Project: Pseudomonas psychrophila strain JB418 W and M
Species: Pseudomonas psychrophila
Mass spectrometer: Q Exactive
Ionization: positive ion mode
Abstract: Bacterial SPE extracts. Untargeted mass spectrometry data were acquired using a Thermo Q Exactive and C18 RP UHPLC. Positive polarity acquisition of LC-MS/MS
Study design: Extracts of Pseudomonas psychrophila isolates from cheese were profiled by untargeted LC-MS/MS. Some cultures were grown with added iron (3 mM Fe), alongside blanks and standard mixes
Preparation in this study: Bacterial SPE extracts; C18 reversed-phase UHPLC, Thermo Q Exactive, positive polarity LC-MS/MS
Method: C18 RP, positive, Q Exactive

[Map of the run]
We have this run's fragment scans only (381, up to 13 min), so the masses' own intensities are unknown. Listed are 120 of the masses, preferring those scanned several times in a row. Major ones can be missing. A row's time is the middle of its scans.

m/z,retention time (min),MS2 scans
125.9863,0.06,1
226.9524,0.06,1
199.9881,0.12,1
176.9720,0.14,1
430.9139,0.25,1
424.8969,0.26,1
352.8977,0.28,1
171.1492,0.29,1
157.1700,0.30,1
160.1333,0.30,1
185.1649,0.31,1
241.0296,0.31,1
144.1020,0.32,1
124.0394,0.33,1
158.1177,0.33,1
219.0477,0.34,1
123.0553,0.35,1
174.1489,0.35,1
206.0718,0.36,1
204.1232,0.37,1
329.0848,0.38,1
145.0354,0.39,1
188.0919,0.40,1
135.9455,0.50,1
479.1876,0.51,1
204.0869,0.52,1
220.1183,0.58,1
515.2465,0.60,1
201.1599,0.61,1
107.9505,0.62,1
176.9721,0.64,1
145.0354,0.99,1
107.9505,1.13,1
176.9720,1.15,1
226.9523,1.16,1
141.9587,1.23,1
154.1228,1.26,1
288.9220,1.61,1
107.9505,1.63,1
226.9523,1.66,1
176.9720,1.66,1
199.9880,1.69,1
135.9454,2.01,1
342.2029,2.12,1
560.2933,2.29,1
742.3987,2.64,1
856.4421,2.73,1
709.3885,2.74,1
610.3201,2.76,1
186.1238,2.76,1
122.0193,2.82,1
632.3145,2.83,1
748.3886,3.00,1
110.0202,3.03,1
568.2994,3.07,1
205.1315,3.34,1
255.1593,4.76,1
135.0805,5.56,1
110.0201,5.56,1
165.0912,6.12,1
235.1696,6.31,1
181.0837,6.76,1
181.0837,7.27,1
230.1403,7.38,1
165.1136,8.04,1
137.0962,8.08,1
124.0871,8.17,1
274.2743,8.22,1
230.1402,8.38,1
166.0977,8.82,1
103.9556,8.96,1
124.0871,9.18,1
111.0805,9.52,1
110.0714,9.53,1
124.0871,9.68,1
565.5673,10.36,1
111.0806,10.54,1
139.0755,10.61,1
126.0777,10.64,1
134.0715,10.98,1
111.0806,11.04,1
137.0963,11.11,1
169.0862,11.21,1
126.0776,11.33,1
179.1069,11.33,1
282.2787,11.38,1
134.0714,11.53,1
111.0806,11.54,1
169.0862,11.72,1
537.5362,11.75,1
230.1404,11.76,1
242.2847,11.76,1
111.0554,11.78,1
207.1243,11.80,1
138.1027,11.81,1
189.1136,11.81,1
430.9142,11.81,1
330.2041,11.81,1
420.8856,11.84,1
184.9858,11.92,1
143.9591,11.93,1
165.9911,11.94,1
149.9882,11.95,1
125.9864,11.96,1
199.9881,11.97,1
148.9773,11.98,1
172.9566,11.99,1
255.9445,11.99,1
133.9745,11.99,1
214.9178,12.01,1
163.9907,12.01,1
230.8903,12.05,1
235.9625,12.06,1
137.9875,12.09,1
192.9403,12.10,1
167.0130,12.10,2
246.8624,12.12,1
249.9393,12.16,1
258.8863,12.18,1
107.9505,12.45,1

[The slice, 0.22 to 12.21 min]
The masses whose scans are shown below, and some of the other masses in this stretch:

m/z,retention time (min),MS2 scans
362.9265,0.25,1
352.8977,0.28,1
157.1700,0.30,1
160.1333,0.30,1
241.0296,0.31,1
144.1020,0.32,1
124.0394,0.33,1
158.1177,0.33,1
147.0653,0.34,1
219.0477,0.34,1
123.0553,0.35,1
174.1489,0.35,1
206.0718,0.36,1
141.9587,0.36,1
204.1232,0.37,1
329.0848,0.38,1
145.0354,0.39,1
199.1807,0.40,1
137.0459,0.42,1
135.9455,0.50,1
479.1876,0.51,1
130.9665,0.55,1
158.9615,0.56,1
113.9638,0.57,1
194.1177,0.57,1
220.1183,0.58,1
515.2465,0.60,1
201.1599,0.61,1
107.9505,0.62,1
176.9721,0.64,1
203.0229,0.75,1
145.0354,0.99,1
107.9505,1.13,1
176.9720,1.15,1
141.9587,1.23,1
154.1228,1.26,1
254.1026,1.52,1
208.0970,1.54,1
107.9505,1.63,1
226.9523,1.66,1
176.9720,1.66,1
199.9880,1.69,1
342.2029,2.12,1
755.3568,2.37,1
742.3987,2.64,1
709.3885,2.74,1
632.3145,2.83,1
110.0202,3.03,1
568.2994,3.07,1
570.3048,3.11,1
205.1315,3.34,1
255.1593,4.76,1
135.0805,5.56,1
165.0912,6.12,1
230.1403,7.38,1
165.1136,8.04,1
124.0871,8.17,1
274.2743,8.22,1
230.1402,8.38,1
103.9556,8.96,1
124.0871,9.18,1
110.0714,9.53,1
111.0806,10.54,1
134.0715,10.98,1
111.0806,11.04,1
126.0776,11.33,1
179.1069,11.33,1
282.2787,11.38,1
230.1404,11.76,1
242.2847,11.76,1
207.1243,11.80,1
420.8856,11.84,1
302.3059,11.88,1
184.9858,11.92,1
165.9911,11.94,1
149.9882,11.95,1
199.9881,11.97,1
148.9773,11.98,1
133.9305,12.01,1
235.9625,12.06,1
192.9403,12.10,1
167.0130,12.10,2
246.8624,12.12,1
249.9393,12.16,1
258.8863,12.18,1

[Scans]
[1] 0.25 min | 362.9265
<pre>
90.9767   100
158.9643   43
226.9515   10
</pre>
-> Likely salt cluster ion. (p = 0.94)

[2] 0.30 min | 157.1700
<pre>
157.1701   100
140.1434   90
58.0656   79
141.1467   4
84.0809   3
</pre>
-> [M+H]+ of C9H20N2; best candidate, uncertain: 4-Amino-2,2,6,6-tetramethylpyridine, CC1(C)CC(N)CC(C)(C)N1. (p = 0.52).
Structure candidates for C9H20N2 [M+H]+, most likely first: 4-Amino-2,2,6,6-tetramethylpyridine, CC1(C)CC(N)CC(C)(C)N1 (52%) | not listed (48%)
Peak assignments: 157.1701 = precursor | 140.1434 = C9H18N+ (NH3 lost) | 58.0656 = C3H8N+ (C6H13N lost)

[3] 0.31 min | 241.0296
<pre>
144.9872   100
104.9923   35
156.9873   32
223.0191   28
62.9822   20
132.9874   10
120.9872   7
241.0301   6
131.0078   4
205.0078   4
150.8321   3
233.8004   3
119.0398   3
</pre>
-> Mass differences fit H2O to 223.0191. Ranked ion formulas (unconfirmed): C7H14O5PS+, score 0.08. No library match.

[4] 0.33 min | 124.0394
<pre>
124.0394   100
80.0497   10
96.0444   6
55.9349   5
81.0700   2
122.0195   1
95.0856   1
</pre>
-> Likely nicotinic acid, O=C(O)c1cccnc1 (C6H5NO2, [M+H]+). (p = 0.74). Likely class: Pyridines and derivatives.
Structure candidates for C6H5NO2 [M+H]+, most likely first: nicotinic acid, O=C(O)c1cccnc1 (74%) | Isonicotinic acid, O=C(O)c1ccncc1 (9%) | 1,4-dihydrofuro[3,4-b]pyrrol-6-one, O=C1OCc2cc[nH]c21 (5%) | not listed (12%)
Peak assignments: 124.0394 = precursor | 96.0444 = C5H6NO+ (CO lost) | 80.0497 = C5H6N+ (CO2 lost)

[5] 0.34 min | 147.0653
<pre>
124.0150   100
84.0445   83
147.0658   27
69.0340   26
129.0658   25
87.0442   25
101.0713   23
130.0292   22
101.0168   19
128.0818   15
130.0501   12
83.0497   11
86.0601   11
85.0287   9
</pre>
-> Ion C6H11O4+, likely [M+H]+ of C6H10O4; structure open. Much of the strong signal is not assigned to this ion.

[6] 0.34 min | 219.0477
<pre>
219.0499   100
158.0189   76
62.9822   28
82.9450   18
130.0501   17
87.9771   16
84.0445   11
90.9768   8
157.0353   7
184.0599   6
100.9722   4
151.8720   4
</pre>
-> No formula scored well. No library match.

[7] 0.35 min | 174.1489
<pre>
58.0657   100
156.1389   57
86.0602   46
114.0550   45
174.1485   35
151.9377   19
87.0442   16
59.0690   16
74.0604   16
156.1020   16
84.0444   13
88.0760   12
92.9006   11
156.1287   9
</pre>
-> Ion C9H20NO2+, likely [M+H]+ of C9H19NO2; structure open. (p = 0.77).
Peak assignments: 174.1485 = precursor | 156.1389 = C9H18NO+ (H2O lost) | 88.0760 = C4H10NO+ (C5H10O lost) | 87.0442 = C4H7O2+ (C5H13N lost) | 86.0602 = C4H8NO+ (C5H12O lost) | 84.0444 = C4H6NO+ | 74.0604 = C3H8NO+ | 58.0657 = C3H8N+

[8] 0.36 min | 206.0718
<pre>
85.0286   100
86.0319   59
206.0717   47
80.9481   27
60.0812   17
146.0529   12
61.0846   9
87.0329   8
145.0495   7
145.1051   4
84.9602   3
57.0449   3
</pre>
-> Ion formula C6H14NaO6+; adduct and structure open. What was isolated is the M+1 isotope of that ion.

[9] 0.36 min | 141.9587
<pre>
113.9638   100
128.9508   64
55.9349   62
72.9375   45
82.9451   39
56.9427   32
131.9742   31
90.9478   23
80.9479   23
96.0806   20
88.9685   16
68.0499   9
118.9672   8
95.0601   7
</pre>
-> Likely inorganic or metal-containing ion. (p = 0.65)

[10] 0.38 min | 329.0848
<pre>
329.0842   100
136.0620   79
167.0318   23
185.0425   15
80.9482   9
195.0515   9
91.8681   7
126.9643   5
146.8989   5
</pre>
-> Mass differences fit C6H10O5 to 167.0318. No formula scored well. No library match.

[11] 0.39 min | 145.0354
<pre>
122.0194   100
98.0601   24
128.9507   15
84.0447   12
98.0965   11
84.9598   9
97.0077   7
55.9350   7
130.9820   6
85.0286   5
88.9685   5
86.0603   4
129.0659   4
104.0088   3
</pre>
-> No formula scored well. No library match.

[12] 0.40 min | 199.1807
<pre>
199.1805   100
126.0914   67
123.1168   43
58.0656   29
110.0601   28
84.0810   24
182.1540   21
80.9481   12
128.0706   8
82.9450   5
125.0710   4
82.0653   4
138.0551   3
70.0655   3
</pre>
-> Likely N-(2,2,6,6-tetramethylpiperidin-4-yl)acetamide, CC(=O)NC1CC(C)(C)NC(C)(C)C1 (C11H22N2O, [M+H]+). (p = 0.73). Likely class: Piperidines.
Structure candidates for C11H22N2O [M+H]+, most likely first: N-(2,2,6,6-tetramethylpiperidin-4-yl)acetamide, CC(=O)NC1CC(C)(C)NC(C)(C)C1 (73%) | not listed (27%)
Peak assignments: 199.1805 = precursor | 182.1540 = C11H20NO+ (NH3 lost) | 126.0914 = C7H12NO+ (C4H11N lost) | 123.1168 = C9H15+ (C2H8N2O lost) | 84.0810 = C5H10N+ tetrahydropyridinium (piperidine type) | 82.0653 = C5H8N+ | 70.0655 = C4H8N+ | 58.0656 = C3H8N+

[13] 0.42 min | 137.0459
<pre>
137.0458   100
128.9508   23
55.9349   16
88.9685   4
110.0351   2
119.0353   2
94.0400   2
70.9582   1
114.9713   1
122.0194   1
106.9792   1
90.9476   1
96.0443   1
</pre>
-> Ion C5H5N4O+, likely [M+H]+ of C5H4N4O; structure open.

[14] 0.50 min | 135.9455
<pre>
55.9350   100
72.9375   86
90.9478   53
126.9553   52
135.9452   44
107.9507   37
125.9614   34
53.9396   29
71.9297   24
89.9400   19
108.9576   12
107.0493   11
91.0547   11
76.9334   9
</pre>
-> Likely inorganic or metal-containing ion. (p = 0.80)

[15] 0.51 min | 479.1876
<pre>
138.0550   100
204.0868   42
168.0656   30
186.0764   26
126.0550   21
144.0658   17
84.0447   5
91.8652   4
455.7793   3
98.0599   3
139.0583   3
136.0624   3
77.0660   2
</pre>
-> Likely (NAG)(NAM)-None, CC(=O)NC1C(OC2C(CO)OC(O)C(NC(C)=O)C2OC(C)C(=O)O)OC(CO)C(O)C1O or a close isomer (C19H32N2O13, [M+H-H2O]+). (p = 0.82). Likely class: Organooxygen compounds.
Structure candidates, most likely first: (NAG)(NAM)-None, CC(=O)NC1C(OC2C(CO)OC(O)C(NC(C)=O)C2OC(C)C(=O)O)OC(CO)C(O)C1O as [M+H-H2O]+ (48%) | (NAG)(anNAM)-None, CC(=O)NC1C(OC2C3COC(O3)C(NC(C)=O)C2OC(C)C(=O)O)OC(CO)C(O)C1O as [M+H]+ (7%) | beta-MurNAc-(1->4)-GlcpNAc, CC(=O)NC1C(O)OC(CO)C(OC2OC(CO)C(O)C(OC(C)C(=O)O)C2NC(C)=O)C1O as [M+H-H2O]+ (7%) | CC(=O)NC1C(OC(=O)C(C)OC2C(O)C(CO)OC(O)C2NC(C)=O)OC(CO)C(O)C1O as [M+H-H2O]+ (3%) | not listed (35%)
Peak assignments: 204.0868 = C8H14NO5+ | 186.0764 = C8H12NO4+ | 168.0656 = C8H10NO3+ | 144.0658 = C6H10NO3+ | 138.0550 = C7H8NO2+ | 126.0550 = C6H8NO2+ | 84.0447 = C4H6NO+

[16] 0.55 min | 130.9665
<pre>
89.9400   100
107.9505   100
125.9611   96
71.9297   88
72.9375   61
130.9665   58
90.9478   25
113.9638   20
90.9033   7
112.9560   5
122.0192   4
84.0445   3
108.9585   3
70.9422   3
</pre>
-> Likely inorganic or metal-containing ion. (p = 0.80)

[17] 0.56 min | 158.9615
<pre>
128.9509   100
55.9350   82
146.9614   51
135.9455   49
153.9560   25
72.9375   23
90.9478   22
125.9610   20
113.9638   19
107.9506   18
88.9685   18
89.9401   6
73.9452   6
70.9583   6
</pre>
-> Likely salt cluster ion. (p = 0.80)

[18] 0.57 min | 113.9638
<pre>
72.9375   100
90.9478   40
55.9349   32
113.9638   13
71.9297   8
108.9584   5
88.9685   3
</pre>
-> Likely inorganic or metal-containing ion. (p = 0.80)

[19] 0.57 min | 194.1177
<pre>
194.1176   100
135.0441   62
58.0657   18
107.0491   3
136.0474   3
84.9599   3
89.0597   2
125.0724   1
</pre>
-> [M]+ of C11H16NO2; best candidate, uncertain: (4-carboxyphenyl)methyl-trimethylazanium, C[N+](C)(C)Cc1ccc(C(=O)O)cc1. (p = 0.57).
Structure candidates for C11H16NO2 [M]+, most likely first: (4-carboxyphenyl)methyl-trimethylazanium, C[N+](C)(C)Cc1ccc(C(=O)O)cc1 (57%) | (3-carboxyphenyl)methyl-trimethylazanium, C[N+](C)(C)Cc1cccc(C(=O)O)c1 (6%) | not listed (37%)
Peak assignments: 194.1176 = precursor | 135.0441 = C8H7O2+ (C3H9N lost) | 107.0491 = C7H7O+ (C4H9NO lost) | 58.0657 = C3H8N+

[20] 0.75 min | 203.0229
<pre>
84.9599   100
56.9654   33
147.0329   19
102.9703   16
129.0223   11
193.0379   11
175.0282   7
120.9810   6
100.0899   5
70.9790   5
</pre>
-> Reads as calcium adduct ion (CaC6H11O5+). (p = 0.87)

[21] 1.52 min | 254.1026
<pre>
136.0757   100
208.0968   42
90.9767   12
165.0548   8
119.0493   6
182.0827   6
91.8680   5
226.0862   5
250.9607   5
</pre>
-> Likely N-Lactoyl-tyrosine (N-Lac-Tyr), CC(O)C(=O)NC(Cc1ccc(O)cc1)C(=O)O (C12H15NO5, [M+H]+). (p = 0.88). Likely class: Carboxylic acids and derivatives.
Structure candidates for C12H15NO5 [M+H]+, most likely first: N-Lactoyl-tyrosine (N-Lac-Tyr), CC(O)C(=O)NC(Cc1ccc(O)cc1)C(=O)O (88%) | not listed (12%)
Peak assignments: 208.0968 = C11H14NO3+ (CH2O2 lost) | 165.0548 = C9H9O3+ (piece *C(Cc1ccc(O)cc1)C(=O)O) | 136.0757 = C8H10NO+ tyrosine immonium | 119.0493 = C8H7O+

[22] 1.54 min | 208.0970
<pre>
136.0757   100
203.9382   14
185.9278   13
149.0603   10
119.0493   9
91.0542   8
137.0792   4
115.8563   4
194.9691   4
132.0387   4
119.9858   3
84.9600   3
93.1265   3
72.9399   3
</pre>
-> Best ion formula, uncertain: C11H14NO3+. The call may need more than this one scan. (p = 0.54).
Peak assignments: 149.0603 = C9H9O2+ (C2H5NO lost) | 136.0757 = C8H10NO+ (C3H4O2 lost) | 119.0493 = C8H7O+ (C3H7NO2 lost) | 91.0542 = C7H7+

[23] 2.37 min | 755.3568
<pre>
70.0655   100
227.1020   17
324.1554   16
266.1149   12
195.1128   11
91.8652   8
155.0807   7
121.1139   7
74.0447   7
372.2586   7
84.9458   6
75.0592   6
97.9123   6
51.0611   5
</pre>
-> Best ion formula, uncertain: C32H51N8O13+. (p = 0.90). Likely class: Polypeptides. A better scan would help confirm this.
Peak assignments: 324.1554 = C15H22N3O5+ | 195.1128 = C10H15N2O2+ | 70.0655 = C4H8N+

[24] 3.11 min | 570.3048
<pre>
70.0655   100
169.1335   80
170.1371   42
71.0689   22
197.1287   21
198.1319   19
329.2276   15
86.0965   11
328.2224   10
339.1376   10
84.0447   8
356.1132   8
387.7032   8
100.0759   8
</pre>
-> Ion C26H42N5O9+, likely [M+H]+ of C26H41N5O9; structure open. What was isolated is the M+2 isotope of that ion. (p = 0.83)

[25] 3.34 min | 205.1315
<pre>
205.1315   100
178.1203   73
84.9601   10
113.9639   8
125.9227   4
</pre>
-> Best ion formula, uncertain: C10H18N2NaO+. (p = 0.79).
Peak assignments: 205.1315 = precursor | 178.1203 = C9H17NNaO+ (HCN lost)

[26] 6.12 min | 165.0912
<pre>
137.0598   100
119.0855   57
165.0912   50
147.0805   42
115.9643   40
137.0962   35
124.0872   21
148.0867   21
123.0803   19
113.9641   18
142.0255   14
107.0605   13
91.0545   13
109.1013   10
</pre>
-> Ion C10H13O2+, likely [M+H]+ of C10H12O2; structure open. (p = 0.78).
Structure candidates for C10H12O2 [M+H]+, most likely first: Thymoquinone, CC1=CC(=O)C(C(C)C)=CC1=O (25%) | 3-methyl-6-propan-2-ylcyclohexa-3,5-diene-1,2-dione, CC1=CC=C(C(C)C)C(=O)C1=O (9%) | 2-methyl-6-propan-2-ylcyclohexa-2,5-diene-1,4-dione, CC1=CC(=O)C=C(C(C)C)C1=O (7%) | 2-ethylidene-4-propan-2-ylcyclopent-4-ene-1,3-dione, CC=C1C(=O)C=C(C(C)C)C1=O (5%) | 2,6-dimethyl-2,3-dihydro-1-benzofuran-4-ol, Cc1cc(O)c2c(c1)OC(C)C2 (4%) | not listed (50%)
Peak assignments: 165.0912 = precursor | 147.0805 = C10H11O+ (H2O lost) | 137.0962 = C9H13O+ (CO lost) | 137.0598 = C8H9O2+ (C2H4 lost) | 123.0803 = C8H11O+ (C2H2O lost) | 119.0855 = C9H11+ (CH2O2 lost) | 109.1013 = C8H13+ (C2O2 lost) | 91.0545 = C7H7+ (C3H6O2 lost)

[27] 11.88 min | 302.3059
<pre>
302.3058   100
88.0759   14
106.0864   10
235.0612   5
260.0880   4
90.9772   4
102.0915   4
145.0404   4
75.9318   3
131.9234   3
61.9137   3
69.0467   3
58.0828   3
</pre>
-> Ion formula C18H40NO2+; adduct and structure open.

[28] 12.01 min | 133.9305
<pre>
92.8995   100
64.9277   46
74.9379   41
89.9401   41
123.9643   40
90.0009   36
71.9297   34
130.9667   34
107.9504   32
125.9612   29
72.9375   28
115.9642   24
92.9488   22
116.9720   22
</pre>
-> Likely inorganic or metal-containing ion. (p = 0.65)

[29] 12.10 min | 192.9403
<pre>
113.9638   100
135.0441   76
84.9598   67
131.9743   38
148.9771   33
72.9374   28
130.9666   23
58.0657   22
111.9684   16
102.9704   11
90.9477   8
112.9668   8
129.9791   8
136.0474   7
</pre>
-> Likely inorganic or metal-containing ion. (p = 0.65)

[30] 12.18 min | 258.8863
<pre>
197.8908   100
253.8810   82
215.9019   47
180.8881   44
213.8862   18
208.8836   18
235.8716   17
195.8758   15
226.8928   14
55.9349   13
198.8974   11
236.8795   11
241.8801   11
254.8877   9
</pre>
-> Likely inorganic or metal-containing ion. (p = 0.80)

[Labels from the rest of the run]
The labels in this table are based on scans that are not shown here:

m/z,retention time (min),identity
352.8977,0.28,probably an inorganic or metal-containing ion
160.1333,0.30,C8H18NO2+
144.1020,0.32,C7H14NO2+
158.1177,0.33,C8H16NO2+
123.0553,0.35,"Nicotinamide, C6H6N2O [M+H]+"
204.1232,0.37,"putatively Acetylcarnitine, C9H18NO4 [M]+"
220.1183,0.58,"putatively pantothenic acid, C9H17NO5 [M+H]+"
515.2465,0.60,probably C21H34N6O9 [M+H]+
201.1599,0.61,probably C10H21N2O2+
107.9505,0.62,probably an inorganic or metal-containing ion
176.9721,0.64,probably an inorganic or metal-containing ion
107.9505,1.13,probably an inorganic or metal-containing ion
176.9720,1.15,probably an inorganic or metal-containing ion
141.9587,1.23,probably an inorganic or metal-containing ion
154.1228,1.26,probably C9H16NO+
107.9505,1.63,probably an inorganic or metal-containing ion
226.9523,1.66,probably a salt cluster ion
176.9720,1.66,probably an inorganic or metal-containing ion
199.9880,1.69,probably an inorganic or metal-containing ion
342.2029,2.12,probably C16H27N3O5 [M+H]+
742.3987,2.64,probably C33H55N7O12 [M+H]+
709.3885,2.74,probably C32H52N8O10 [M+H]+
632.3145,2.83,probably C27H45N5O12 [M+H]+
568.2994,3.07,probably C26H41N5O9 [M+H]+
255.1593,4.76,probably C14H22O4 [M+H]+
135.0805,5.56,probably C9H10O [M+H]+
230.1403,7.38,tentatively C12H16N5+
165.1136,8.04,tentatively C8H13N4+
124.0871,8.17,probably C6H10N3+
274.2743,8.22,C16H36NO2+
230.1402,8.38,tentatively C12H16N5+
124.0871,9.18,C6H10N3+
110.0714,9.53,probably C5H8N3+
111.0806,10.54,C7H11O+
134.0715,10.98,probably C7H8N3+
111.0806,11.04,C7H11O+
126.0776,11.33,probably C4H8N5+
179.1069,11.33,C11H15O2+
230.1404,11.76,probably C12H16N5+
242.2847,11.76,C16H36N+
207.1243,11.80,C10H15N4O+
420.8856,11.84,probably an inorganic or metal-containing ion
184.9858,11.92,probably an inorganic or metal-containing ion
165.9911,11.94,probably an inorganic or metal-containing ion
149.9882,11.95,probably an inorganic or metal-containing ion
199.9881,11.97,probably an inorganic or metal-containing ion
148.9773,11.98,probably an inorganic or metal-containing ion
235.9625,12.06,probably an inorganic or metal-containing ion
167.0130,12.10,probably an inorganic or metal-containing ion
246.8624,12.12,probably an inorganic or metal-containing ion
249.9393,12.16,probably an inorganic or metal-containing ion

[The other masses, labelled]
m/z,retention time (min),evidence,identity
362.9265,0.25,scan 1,probably a salt cluster ion
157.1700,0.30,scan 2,"tentatively 4-Amino-2,2,6,6-tetramethylpyridine, C9H20N2 [M+H]+, usually a lab contaminant"
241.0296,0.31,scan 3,no label
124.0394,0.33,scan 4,"likely nicotinic acid, C6H5NO2 [M+H]+"
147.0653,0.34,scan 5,probably C6H10O4 [M+H]+ (the spectrum may be mixed)
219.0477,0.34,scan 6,no label
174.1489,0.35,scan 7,probably C9H19NO2 [M+H]+
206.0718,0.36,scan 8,perhaps an isotope peak of C6H14NaO6+
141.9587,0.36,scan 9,probably an inorganic or metal-containing ion
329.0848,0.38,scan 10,no label
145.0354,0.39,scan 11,no label
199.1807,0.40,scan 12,"likely N-(2,2,6,6-tetramethylpiperidin-4-yl)acetamide, C11H22N2O [M+H]+, usually a lab contaminant"
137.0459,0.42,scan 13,probably C5H4N4O [M+H]+
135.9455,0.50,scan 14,probably an inorganic or metal-containing ion
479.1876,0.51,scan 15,"likely (NAG)(NAM)-None or an isomer, C19H32N2O13 [M+H-H2O]+"
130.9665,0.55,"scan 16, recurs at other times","probably an inorganic or metal-containing ion (perhaps background, or a peak's tail)"
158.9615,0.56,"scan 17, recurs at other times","probably a salt cluster ion (perhaps background, or a peak's tail)"
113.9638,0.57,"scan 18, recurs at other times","probably an inorganic or metal-containing ion (perhaps background, or a peak's tail)"
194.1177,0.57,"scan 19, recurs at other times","tentatively (4-carboxyphenyl)methyl-trimethylazanium, C11H16NO2 [M]+, usually a lab contaminant (perhaps background, or a peak's tail)"
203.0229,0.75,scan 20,probably a calcium adduct ion
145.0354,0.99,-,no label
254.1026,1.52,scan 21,"likely N-Lactoyl-tyrosine (N-Lac-Tyr), C12H15NO5 [M+H]+"
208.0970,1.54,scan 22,tentatively C11H14NO3+
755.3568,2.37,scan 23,tentatively C32H51N8O13+
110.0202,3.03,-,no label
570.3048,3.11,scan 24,perhaps an isotope peak of C26H42N5O9+
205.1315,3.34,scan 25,tentatively C10H18N2NaO+
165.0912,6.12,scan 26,probably C10H12O2 [M+H]+
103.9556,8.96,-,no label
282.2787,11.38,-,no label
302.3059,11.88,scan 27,probably C18H40NO2+
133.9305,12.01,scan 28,probably an inorganic or metal-containing ion
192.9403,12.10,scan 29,probably an inorganic or metal-containing ion
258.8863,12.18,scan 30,probably an inorganic or metal-containing ion